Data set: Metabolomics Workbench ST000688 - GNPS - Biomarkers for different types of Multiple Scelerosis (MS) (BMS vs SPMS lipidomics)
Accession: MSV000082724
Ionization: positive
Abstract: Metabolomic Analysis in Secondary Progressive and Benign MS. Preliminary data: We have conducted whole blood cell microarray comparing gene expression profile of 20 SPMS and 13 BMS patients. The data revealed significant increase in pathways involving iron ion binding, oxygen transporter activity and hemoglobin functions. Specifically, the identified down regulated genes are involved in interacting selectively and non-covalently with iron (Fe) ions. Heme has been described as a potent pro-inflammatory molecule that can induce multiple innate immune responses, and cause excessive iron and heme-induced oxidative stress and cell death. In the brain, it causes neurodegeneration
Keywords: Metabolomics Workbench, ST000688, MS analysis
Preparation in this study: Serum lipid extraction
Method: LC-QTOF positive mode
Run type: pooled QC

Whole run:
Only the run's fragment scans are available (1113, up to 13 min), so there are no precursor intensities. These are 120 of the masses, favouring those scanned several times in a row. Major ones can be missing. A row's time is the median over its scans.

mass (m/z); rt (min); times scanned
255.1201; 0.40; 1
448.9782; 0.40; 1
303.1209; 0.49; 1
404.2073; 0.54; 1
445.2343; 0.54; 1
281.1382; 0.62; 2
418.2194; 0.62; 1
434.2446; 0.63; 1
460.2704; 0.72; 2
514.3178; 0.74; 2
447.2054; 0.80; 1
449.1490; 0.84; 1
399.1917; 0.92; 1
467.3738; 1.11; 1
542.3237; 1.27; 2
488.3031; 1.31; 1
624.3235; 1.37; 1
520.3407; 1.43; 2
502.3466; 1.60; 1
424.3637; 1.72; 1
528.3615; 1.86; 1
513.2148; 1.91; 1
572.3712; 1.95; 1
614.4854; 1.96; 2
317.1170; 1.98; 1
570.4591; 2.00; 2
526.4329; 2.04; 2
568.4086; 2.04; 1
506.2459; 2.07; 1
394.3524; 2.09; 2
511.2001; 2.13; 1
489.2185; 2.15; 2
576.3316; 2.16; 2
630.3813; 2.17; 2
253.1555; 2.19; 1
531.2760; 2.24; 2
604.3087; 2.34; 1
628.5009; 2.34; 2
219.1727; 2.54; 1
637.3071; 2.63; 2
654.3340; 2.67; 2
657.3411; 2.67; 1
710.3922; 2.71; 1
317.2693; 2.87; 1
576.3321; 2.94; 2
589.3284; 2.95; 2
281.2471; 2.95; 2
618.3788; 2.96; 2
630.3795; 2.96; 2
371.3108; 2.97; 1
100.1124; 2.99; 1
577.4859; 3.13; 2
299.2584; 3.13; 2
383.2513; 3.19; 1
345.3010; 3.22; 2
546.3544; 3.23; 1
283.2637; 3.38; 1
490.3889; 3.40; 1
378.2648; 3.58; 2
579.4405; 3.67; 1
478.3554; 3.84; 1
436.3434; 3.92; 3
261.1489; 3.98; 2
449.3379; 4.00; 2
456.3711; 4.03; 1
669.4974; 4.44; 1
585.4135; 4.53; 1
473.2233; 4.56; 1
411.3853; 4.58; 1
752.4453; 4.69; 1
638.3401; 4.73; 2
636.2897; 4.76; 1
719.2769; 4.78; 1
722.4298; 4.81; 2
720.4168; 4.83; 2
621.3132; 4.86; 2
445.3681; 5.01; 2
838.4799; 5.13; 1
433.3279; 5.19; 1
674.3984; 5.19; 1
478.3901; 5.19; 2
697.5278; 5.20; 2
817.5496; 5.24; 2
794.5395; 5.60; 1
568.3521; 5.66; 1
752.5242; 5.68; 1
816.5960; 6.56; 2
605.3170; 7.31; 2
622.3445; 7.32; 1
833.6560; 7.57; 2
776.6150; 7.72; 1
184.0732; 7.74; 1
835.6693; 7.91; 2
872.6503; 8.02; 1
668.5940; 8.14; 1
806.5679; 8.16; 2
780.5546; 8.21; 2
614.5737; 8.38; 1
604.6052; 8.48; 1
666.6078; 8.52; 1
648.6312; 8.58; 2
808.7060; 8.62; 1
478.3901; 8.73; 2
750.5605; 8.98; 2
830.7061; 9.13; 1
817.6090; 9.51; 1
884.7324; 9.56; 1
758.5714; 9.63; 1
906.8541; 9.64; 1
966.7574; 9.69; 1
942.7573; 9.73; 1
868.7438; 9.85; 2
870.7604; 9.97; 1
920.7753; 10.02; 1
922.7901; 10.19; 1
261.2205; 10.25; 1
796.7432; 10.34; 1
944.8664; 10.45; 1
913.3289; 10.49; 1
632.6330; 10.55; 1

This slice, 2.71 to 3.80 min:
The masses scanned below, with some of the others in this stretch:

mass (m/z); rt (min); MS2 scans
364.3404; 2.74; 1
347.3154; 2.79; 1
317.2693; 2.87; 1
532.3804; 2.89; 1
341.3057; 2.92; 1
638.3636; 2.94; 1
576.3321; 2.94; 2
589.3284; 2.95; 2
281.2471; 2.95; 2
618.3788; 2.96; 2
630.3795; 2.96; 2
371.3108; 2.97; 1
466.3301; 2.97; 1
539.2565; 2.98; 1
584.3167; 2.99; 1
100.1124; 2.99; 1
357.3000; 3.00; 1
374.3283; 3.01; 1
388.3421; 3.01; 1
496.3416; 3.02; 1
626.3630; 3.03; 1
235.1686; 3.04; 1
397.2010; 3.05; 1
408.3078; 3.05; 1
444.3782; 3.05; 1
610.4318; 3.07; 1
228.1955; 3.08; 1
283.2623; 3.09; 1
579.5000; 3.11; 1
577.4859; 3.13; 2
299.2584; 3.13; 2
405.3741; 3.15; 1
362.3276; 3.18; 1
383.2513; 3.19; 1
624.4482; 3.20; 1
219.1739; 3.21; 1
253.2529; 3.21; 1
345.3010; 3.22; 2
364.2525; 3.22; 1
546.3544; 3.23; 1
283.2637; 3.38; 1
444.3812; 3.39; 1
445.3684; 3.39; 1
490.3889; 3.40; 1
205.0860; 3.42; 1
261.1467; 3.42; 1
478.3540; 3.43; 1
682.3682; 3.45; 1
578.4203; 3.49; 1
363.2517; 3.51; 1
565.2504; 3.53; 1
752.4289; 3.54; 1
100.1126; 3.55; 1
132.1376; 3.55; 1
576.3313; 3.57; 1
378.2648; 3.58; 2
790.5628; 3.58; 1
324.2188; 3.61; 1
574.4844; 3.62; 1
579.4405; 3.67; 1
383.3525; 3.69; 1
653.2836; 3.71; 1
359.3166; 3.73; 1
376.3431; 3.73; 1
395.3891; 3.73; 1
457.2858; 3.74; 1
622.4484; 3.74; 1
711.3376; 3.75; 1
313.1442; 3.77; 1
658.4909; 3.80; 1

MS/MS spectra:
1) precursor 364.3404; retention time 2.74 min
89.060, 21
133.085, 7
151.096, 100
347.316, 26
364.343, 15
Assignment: [M+NH4]+ of C20H42O4; probably 2-[2-(2-tetradecoxyethoxy)ethoxy]ethanol, CCCCCCCCCCCCCCOCCOCCOCCO or a near isomer.
Fragment ions: 151.096: C6H15O4+ | 347.316: C20H43O4+ (loss of NH3) | 364.343: C20H46NO4+ (precursor)

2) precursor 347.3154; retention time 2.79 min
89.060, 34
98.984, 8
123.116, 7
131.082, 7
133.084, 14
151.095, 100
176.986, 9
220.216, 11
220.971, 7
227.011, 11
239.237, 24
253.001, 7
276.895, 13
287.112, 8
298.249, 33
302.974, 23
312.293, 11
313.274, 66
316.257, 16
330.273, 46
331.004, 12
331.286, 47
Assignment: Comes out with scan 1, and together they fit one molecule, C20H42O4, as [M+NH4]+ there and [M+H]+ here. Without that clue: Tentative formulas, best first: C20H43O4+, score 0.57. If right, neutral C20H42O4, [M+H]+. Assuming C20H43O4+: assigned product ions: 331.286 C19H39O4+, 313.274 C19H37O3+, 151.095 C6H15O4+, 123.116 C9H15+.

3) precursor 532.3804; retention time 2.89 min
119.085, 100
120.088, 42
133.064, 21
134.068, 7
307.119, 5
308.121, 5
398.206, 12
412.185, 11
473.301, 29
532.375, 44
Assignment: Likely formula C26H56NO6P ([M+Na]+, ion C26H56NNaO6P+). This scan alone may not settle the call.
Fragment ions: 119.085: C9H11+ | 133.064: C9H9O+ | 308.121: C10H24NNaO6P+ | 473.301: C23H47NaO6P+ (loss of C3H9N) | 532.375: C26H56NNaO6P+ (precursor)

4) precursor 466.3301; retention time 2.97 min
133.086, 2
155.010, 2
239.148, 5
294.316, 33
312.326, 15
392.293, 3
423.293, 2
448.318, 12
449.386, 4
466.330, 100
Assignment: Likely formula C23H48NO6P ([M+H]+, ion C23H49NO6P+).
Fragment ions: 155.010: C3H8O5P+ | 294.316: C20H40N+ | 312.326: C20H42NO+ | 392.293: C20H43NO4P+ (loss of C3H6O2) | 448.318: C23H47NO5P+ (loss of H2O) | 466.330: C23H49NO6P+ (precursor)

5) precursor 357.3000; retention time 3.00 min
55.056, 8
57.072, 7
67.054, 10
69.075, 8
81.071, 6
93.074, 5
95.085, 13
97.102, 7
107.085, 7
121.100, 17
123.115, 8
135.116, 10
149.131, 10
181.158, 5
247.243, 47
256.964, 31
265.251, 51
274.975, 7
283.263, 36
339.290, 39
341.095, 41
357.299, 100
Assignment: [M+H]+ of MG 18:1, C21H40O4.
Fragment ions: 67.054: C5H7+ | 95.085: C7H11+ | 97.102: C7H13+ | 107.085: C8H11+ | 121.100: C9H13+ | 135.116: C10H15+ | 149.131: C11H17+ | 181.158: C12H21O+ | 247.243: C18H31+ | 265.251: C18H33O+ (loss of C3H8O3) | 283.263: C18H35O2+ (loss of C3H6O2) | 339.290: C21H39O3+ (loss of H2O) | 357.299: C21H41O4+ (precursor)

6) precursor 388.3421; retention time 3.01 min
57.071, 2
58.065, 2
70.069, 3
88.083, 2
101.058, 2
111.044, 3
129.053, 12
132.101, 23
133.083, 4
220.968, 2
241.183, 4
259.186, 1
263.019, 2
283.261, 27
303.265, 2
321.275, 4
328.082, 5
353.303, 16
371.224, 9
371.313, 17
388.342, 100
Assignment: Ion formula probably C22H46NO4+.
Ranked candidates for C22H45NO4 [M+H]+: 2-[bis(2-hydroxyethyl)amino]ethyl hexadecanoate, CCCCCCCCCCCCCCCC(=O)OCCN(CCO)CCO, p=0.48 | other, p=0.52
Fragment ions: 57.071: C4H9+ | 58.065: C3H8N+ | 101.058: C5H9O2+ | 111.044: C6H7O2+ | 129.053: C6H9O3+ | 132.101: C6H14NO2+ | 283.261: C18H35O2+ | 303.265: C21H35O+ | 353.303: C22H41O3+ (loss of H2O + NH3) | 371.313: C22H43O4+ (loss of NH3) | 388.342: C22H46NO4+ (precursor)

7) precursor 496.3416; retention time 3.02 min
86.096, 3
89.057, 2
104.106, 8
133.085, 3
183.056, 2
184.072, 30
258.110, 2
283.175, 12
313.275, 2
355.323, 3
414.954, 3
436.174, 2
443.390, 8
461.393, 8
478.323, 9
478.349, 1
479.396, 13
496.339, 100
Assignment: Ion formula C24H51NO7P+; adduct and structure open. This scan alone may not settle the call.

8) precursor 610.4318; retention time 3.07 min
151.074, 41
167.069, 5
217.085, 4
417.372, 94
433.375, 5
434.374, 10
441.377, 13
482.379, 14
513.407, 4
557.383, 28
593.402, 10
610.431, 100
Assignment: Likely formula C34H56O8 ([M+NH4]+, ion C34H60NO8+). Class: Prenol lipids.
Ranked candidates for C34H56O8 [M+NH4]+: Cc1c(OC2OC(C(=O)O)C(O)C(O)C2O)cc2c(c1C)OC(C)(CCCC(C)CCCC(C)CCCC(C)C)CC2 (in silico), p=0.19 | other, p=0.81
Fragment ions: 151.074: C9H11O2+ | 167.069: C9H11O3+ | 217.085: C13H13O3+ | 417.372: C28H49O2+ | 482.379: C28H52NO5+ | 557.383: C34H53O6+ (loss of 2 H2O + NH3) | 593.402: C34H57O8+ (loss of NH3) | 610.431: C34H60NO8+ (precursor)

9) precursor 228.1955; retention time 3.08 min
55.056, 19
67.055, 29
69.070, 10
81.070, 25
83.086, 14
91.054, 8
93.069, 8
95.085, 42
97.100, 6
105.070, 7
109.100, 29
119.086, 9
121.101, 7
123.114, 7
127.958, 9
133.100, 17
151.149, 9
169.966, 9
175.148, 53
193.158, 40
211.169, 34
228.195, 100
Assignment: Ion formula C13H26NO2+; adduct and structure open.
Fragment ions: 67.055: C5H7+ | 69.070: C5H9+ | 81.070: C6H9+ | 83.086: C6H11+ | 91.054: C7H7+ | 93.069: C7H9+ | 95.085: C7H11+ | 97.100: C7H13+ | 105.070: C8H9+ | 109.100: C8H13+ | 119.086: C9H11+ | 121.101: C9H13+ | 133.100: C10H13+ | 175.148: C13H19+ (loss of 2 H2O + NH3) | 193.158: C13H21O+ (loss of H2O + NH3) | 211.169: C13H23O2+ (loss of NH3) | 228.195: C13H26NO2+ (precursor)

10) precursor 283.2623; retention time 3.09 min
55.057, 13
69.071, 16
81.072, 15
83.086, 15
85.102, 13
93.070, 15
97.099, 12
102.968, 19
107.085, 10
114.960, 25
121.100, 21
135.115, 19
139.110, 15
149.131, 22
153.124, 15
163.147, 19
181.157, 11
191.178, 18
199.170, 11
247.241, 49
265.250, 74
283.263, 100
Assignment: Ion formula probably C18H35O2+. May be an in-source fragment.
Fragment ions: 83.086: C6H11+ | 85.102: C6H13+ | 93.070: C7H9+ | 107.085: C8H11+ | 121.100: C9H13+ | 135.115: C10H15+ | 139.110: C9H15O+ | 149.131: C11H17+ | 181.157: C12H21O+ | 199.170: C12H23O2+ (loss of C6H12) | 247.241: C18H31+ (loss of 2 H2O) | 265.250: C18H33O+ (loss of H2O) | 283.263: C18H35O2+ (precursor)

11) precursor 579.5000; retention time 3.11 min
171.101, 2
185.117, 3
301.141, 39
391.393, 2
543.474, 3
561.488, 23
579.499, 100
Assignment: Best formula C36H66O5 as [M+H]+; not identified further.
Fragment ions: 171.101: C9H15O3+ | 185.117: C10H17O3+ | 391.393: C27H51O+ | 543.474: C36H63O3+ (loss of 2 H2O) | 561.488: C36H65O4+ (loss of H2O) | 579.499: C36H67O5+ (precursor)

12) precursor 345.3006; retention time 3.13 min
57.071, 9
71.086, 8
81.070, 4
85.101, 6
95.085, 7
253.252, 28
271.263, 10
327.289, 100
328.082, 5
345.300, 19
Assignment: Ion formula C20H41O4+; adduct and structure open. Class: Glycerolipids.
Fragment ions: 57.071: C4H9+ | 71.086: C5H11+ | 81.070: C6H9+ | 85.101: C6H13+ | 95.085: C7H11+ | 253.252: C17H33O+ (loss of C3H8O3) | 271.263: C17H35O2+ (loss of C3H6O2) | 327.289: C20H39O3+ (loss of H2O) | 345.300: C20H41O4+ (precursor)

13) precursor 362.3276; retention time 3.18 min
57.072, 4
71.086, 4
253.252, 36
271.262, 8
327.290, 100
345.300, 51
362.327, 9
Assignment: Probably MG 17:0, C20H40O4, as [M+NH4]+.
Fragment ions: 71.086: C5H11+ | 253.252: C17H33O+ | 271.262: C17H35O2+ (loss of C3H9NO2) | 327.290: C20H39O3+ (loss of H2O + NH3) | 345.300: C20H41O4+ (loss of NH3) | 362.327: C20H44NO4+ (precursor)

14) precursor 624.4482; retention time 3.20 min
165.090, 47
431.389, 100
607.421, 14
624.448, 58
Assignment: Likely formula C35H58O8 ([M+NH4]+, ion C35H62NO8+).
Ranked candidates for C35H58O8 [M+NH4]+: Cc1c(C)c2c(c(C)c1OC1OC(C(=O)O)C(O)C(O)C1O)CCC(C)(CCCC(C)CCCC(C)CCCC(C)C)O2 (in silico), p=0.23 | other, p=0.77
Fragment ions: 165.090: C10H13O2+ | 431.389: C29H51O2+ | 607.421: C35H59O8+ (loss of NH3) | 624.448: C35H62NO8+ (precursor)

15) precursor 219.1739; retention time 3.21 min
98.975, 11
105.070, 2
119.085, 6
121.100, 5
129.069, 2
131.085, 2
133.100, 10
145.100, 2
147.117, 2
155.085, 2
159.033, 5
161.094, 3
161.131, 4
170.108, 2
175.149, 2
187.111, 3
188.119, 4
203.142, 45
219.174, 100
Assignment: Ion formula C15H23O+; adduct and structure open.
Fragment ions: 105.070: C8H9+ | 119.085: C9H11+ | 121.100: C9H13+ (loss of C6H10O) | 131.085: C10H11+ (loss of C5H12O) | 133.100: C10H13+ (loss of C5H10O) | 145.100: C11H13+ (loss of C4H10O) | 147.117: C11H15+ (loss of C4H8O) | 161.131: C12H17+ (loss of C3H6O) | 175.149: C13H19+ (loss of C2H4O) | 203.142: C14H19O+ (loss of CH4) | 219.174: C15H23O+ (precursor)

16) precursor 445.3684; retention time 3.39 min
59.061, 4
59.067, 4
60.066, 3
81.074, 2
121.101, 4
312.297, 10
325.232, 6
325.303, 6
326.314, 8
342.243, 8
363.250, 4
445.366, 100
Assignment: By mass alone: 121.101 C9H13+, 59.061 C2H7N2+.

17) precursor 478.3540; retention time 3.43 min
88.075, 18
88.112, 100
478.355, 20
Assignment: Tentative formulas, best first: C28H48NO5+, score 0.57. If right, neutral C28H47NO5, [M+H]+. Assuming C28H48NO5+: peaks explained: 88.112 C5H14N+, 88.075 C4H10NO+.

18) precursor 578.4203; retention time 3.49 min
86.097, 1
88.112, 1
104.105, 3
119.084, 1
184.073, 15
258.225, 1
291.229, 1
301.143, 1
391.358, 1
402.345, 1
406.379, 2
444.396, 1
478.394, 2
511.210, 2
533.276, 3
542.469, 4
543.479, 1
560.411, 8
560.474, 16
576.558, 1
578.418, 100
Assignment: Fragments are those of a lysophosphatidylcholine. Mass fits LPC 22:1, C30H60NO7P, as [M+H]+.
Fragment ions: 86.097: C5H12N+ | 88.112: C5H14N+ | 104.105: C5H14NO+ | 119.084: C9H11+ | 184.073: C5H15NO4P+ | 291.229: C19H31O2+ | 391.358: C26H47O2+ | 560.411: C30H59NO6P+ (loss of H2O) | 578.418: C30H61NO7P+ (precursor)

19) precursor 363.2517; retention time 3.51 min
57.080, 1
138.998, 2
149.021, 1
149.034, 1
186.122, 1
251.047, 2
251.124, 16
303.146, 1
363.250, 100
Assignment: [M+Na]+ of C20H36O4, probably Bis(2-ethylhexyl), CCCCC(CC)COC(=O)C=CC(=O)OCC(CC)CCCC.
Ranked candidates for C20H36O4 [M+Na]+: Bis(2-ethylhexyl), CCCCC(CC)COC(=O)C=CC(=O)OCC(CC)CCCC, p=0.72 | 2-Butenedioic acid (2Z)-, dioctyl ester, CCCCCCCCOC(=O)C=CC(=O)OCCCCCCCC, p=0.07 | bis(6-methylheptyl) (Z)-but-2-enedioate, CC(C)CCCCCOC(=O)C=CC(=O)OCCCCCC(C)C, p=0.03 | other, p=0.18
Fragment ions: 138.998: C4H4NaO4+ | 149.021: C6H6NaO3+ | 251.124: C12H20NaO4+ | 363.250: C20H36NaO4+ (precursor)

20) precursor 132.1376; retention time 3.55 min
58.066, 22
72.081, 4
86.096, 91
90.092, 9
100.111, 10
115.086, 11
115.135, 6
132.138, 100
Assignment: Likely formula C7H17NO ([M+H]+, ion C7H18NO+). Class: Organonitrogen compounds.
Fragment ions: 58.066: C3H8N+ (loss of C4H10O) | 72.081: C4H10N+ (loss of C3H8O) | 86.096: C5H12N+ (loss of C2H6O) | 90.092: C4H12NO+ (loss of C3H6) | 100.111: C6H14N+ (loss of CH4O) | 132.138: C7H18NO+ (precursor)

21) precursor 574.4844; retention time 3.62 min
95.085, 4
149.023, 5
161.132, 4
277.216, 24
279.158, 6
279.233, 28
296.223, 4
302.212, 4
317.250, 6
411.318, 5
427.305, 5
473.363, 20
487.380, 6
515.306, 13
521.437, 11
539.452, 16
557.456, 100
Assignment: Ion formula C36H64NO4+; adduct and structure open. This scan alone may not settle the call.
Fragment ions: 95.085: C7H11+ | 149.023: C8H5O3+ | 161.132: C12H17+ | 277.216: C18H29O2+ | 279.158: C16H23O4+ | 279.233: C18H31O2+ | 296.223: C17H30NO3+ | 302.212: C19H28NO2+ | 473.363: C30H49O4+ | 487.380: C31H51O4+ (loss of C5H13N) | 521.437: C36H57O2+ (loss of 2 H2O + NH3) | 557.456: C36H61O4+ (loss of NH3)

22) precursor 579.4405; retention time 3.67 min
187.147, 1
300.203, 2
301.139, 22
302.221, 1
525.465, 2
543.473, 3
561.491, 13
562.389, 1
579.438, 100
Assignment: Ion formula C36H60NaO4+; adduct and structure open. Another ion of the same compound would help confirm this.
Fragment ions: 187.147: C14H19+ | 301.139: C16H22NaO4+ | 579.438: C36H60NaO4+ (precursor)

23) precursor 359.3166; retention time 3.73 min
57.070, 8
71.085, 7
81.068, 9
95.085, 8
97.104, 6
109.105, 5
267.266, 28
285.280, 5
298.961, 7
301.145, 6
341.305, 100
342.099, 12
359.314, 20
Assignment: Ion formula C21H43O4+; adduct and structure open.
Fragment ions: 57.070: C4H9+ | 71.085: C5H11+ | 81.068: C6H9+ | 95.085: C7H11+ | 267.266: C18H35O+ (loss of C3H8O3) | 285.280: C18H37O2+ (loss of C3H6O2) | 341.305: C21H41O3+ (loss of H2O) | 359.314: C21H43O4+ (precursor)

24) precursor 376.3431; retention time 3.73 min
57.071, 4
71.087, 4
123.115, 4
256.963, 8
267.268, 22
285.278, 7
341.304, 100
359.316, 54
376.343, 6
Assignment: Likely formula C21H42O4 ([M+NH4]+, ion C21H46NO4+).
Fragment ions: 57.071: C4H9+ | 71.087: C5H11+ | 123.115: C9H15+ | 267.268: C18H35O+ | 285.278: C18H37O2+ (loss of C3H9NO2) | 341.304: C21H41O3+ (loss of H2O + NH3) | 359.316: C21H43O4+ (loss of NH3) | 376.343: C21H46NO4+ (precursor)

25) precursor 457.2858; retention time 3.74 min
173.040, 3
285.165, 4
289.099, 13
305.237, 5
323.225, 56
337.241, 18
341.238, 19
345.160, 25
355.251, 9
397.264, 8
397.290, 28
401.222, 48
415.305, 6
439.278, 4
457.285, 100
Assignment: Mass differences fit C4H8 to 401.222, C2H4O2 to 397.264.

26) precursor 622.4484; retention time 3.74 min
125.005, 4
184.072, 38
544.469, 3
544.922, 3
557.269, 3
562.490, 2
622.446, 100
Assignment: PC 24:0, C32H64NO8P, [M+H]+; phosphatidylcholine by its class-specific fragments.
Fragment ions: 184.072: C5H15NO4P+ | 622.446: C32H65NO8P+ (precursor)

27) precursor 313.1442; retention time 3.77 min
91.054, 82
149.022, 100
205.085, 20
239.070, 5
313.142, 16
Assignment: [M+H]+ of C19H20O4: Benzyl butyl phthalate, CCCCOC(=O)c1ccccc1C(=O)OCc1ccccc1, or an isomer much like it.
Ranked candidates for C19H20O4 [M+H]+: Benzyl butyl phthalate, CCCCOC(=O)c1ccccc1C(=O)OCc1ccccc1, p=0.42 | other, p=0.58
Fragment ions: 91.054: C7H7+ | 149.022: C8H5O3+ | 205.085: C12H13O3+ | 239.070: C15H11O3+ (loss of C4H10O) | 313.142: C19H21O4+ (precursor)

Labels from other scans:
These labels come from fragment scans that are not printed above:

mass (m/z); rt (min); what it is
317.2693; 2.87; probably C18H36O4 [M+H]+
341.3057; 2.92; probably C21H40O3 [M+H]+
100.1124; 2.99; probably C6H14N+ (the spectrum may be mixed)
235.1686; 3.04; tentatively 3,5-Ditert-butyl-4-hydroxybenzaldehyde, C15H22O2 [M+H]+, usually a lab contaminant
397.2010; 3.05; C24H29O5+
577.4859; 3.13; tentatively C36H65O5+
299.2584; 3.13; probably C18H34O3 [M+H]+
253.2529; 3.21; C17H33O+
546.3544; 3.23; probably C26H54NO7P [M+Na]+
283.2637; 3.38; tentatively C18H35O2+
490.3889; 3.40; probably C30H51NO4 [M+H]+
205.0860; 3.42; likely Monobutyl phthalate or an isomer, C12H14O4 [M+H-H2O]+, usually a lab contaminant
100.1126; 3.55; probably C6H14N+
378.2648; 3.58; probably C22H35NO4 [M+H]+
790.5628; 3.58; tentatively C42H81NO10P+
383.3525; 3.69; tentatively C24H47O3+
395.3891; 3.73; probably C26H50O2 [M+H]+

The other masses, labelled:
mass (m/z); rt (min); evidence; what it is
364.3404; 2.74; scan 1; likely 2-[2-(2-tetradecoxyethoxy)ethoxy]ethanol or an isomer, C20H42O4 [M+NH4]+, usually a lab contaminant
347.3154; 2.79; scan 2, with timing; probably [M+H]+ of the molecule that gives 364.3404 (likely 2-[2-(2-tetradecoxyethoxy)ethoxy]ethanol or an isomer), usually a lab contaminant
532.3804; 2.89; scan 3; probably C26H56NO6P [M+Na]+
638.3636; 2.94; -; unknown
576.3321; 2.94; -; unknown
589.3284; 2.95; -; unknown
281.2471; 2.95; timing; probably [M+H-2H2O]+ of the molecule that gives 317.2693 (C18H36O4)
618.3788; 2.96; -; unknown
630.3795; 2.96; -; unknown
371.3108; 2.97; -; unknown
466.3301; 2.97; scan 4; probably C23H48NO6P [M+H]+
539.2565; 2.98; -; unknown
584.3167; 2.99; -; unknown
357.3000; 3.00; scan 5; MG 18:1, C21H40O4 [M+H]+
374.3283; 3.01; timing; probably [M+NH4]+ of the molecule that gives 357.3000 (MG 18:1)
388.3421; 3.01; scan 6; tentatively C22H46NO4+
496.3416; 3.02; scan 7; probably C24H51NO7P+
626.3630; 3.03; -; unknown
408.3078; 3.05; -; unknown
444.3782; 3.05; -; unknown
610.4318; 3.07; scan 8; probably C34H56O8 [M+NH4]+
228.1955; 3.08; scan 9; C13H26NO2+
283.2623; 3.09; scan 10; tentatively C18H35O2+
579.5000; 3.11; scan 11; probably C36H66O5 [M+H]+
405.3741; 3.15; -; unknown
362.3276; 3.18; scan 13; likely MG 17:0, C20H40O4 [M+NH4]+
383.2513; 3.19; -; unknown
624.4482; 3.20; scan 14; probably C35H58O8 [M+NH4]+
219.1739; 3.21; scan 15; C15H23O+
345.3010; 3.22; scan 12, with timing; probably [M+H]+ of the molecule that gives 362.3276 (likely MG 17:0)
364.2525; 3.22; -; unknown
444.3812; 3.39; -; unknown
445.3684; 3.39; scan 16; unknown
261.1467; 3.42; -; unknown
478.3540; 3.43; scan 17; unknown
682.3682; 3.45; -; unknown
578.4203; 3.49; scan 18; LPC 22:1, C30H60NO7P [M+H]+
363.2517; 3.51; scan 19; likely Bis(2-ethylhexyl), C20H36O4 [M+Na]+, usually a lab contaminant
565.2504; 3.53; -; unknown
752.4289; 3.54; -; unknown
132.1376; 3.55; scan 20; probably C7H17NO [M+H]+
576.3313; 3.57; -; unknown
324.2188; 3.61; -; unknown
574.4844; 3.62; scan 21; probably C36H64NO4+
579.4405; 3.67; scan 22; probably C36H60NaO4+
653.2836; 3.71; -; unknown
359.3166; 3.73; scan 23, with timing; probably [M+H]+ of the molecule that gives 376.3431 (C21H42O4)
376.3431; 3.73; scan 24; probably C21H42O4 [M+NH4]+
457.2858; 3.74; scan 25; unknown
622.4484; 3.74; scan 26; PC 24:0, C32H64NO8P [M+H]+
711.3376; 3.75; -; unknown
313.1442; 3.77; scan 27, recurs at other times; Benzyl butyl phthalate or an isomer, C19H20O4 [M+H]+, usually a lab contaminant (perhaps background, or a peak's tail)
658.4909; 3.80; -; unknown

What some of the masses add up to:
- At 2.74 min, 2 masses probably come from one molecule, likely 2-[2-(2-tetradecoxyethoxy)ethoxy]ethanol or an isomer (C20H42O4), usually a lab contaminant: 364.3404 [M+NH4]+ and 347.3154 [M+H]+.
- At 2.87 min, 2 masses probably come from one molecule, C18H36O4: 317.2693 [M+H]+ and 281.2471 [M+H-2H2O]+.
- At 3.00 min, 2 masses probably come from one molecule, MG 18:1 (C21H40O4): 357.3000 [M+H]+ and 374.3283 [M+NH4]+.
- At 3.18 min, 2 masses probably come from one molecule, likely MG 17:0 (C20H40O4): 362.3276 [M+NH4]+ and 345.3010 [M+H]+.
- At 3.73 min, 2 masses probably come from one molecule, C21H42O4: 376.3431 [M+NH4]+ and 359.3166 [M+H]+.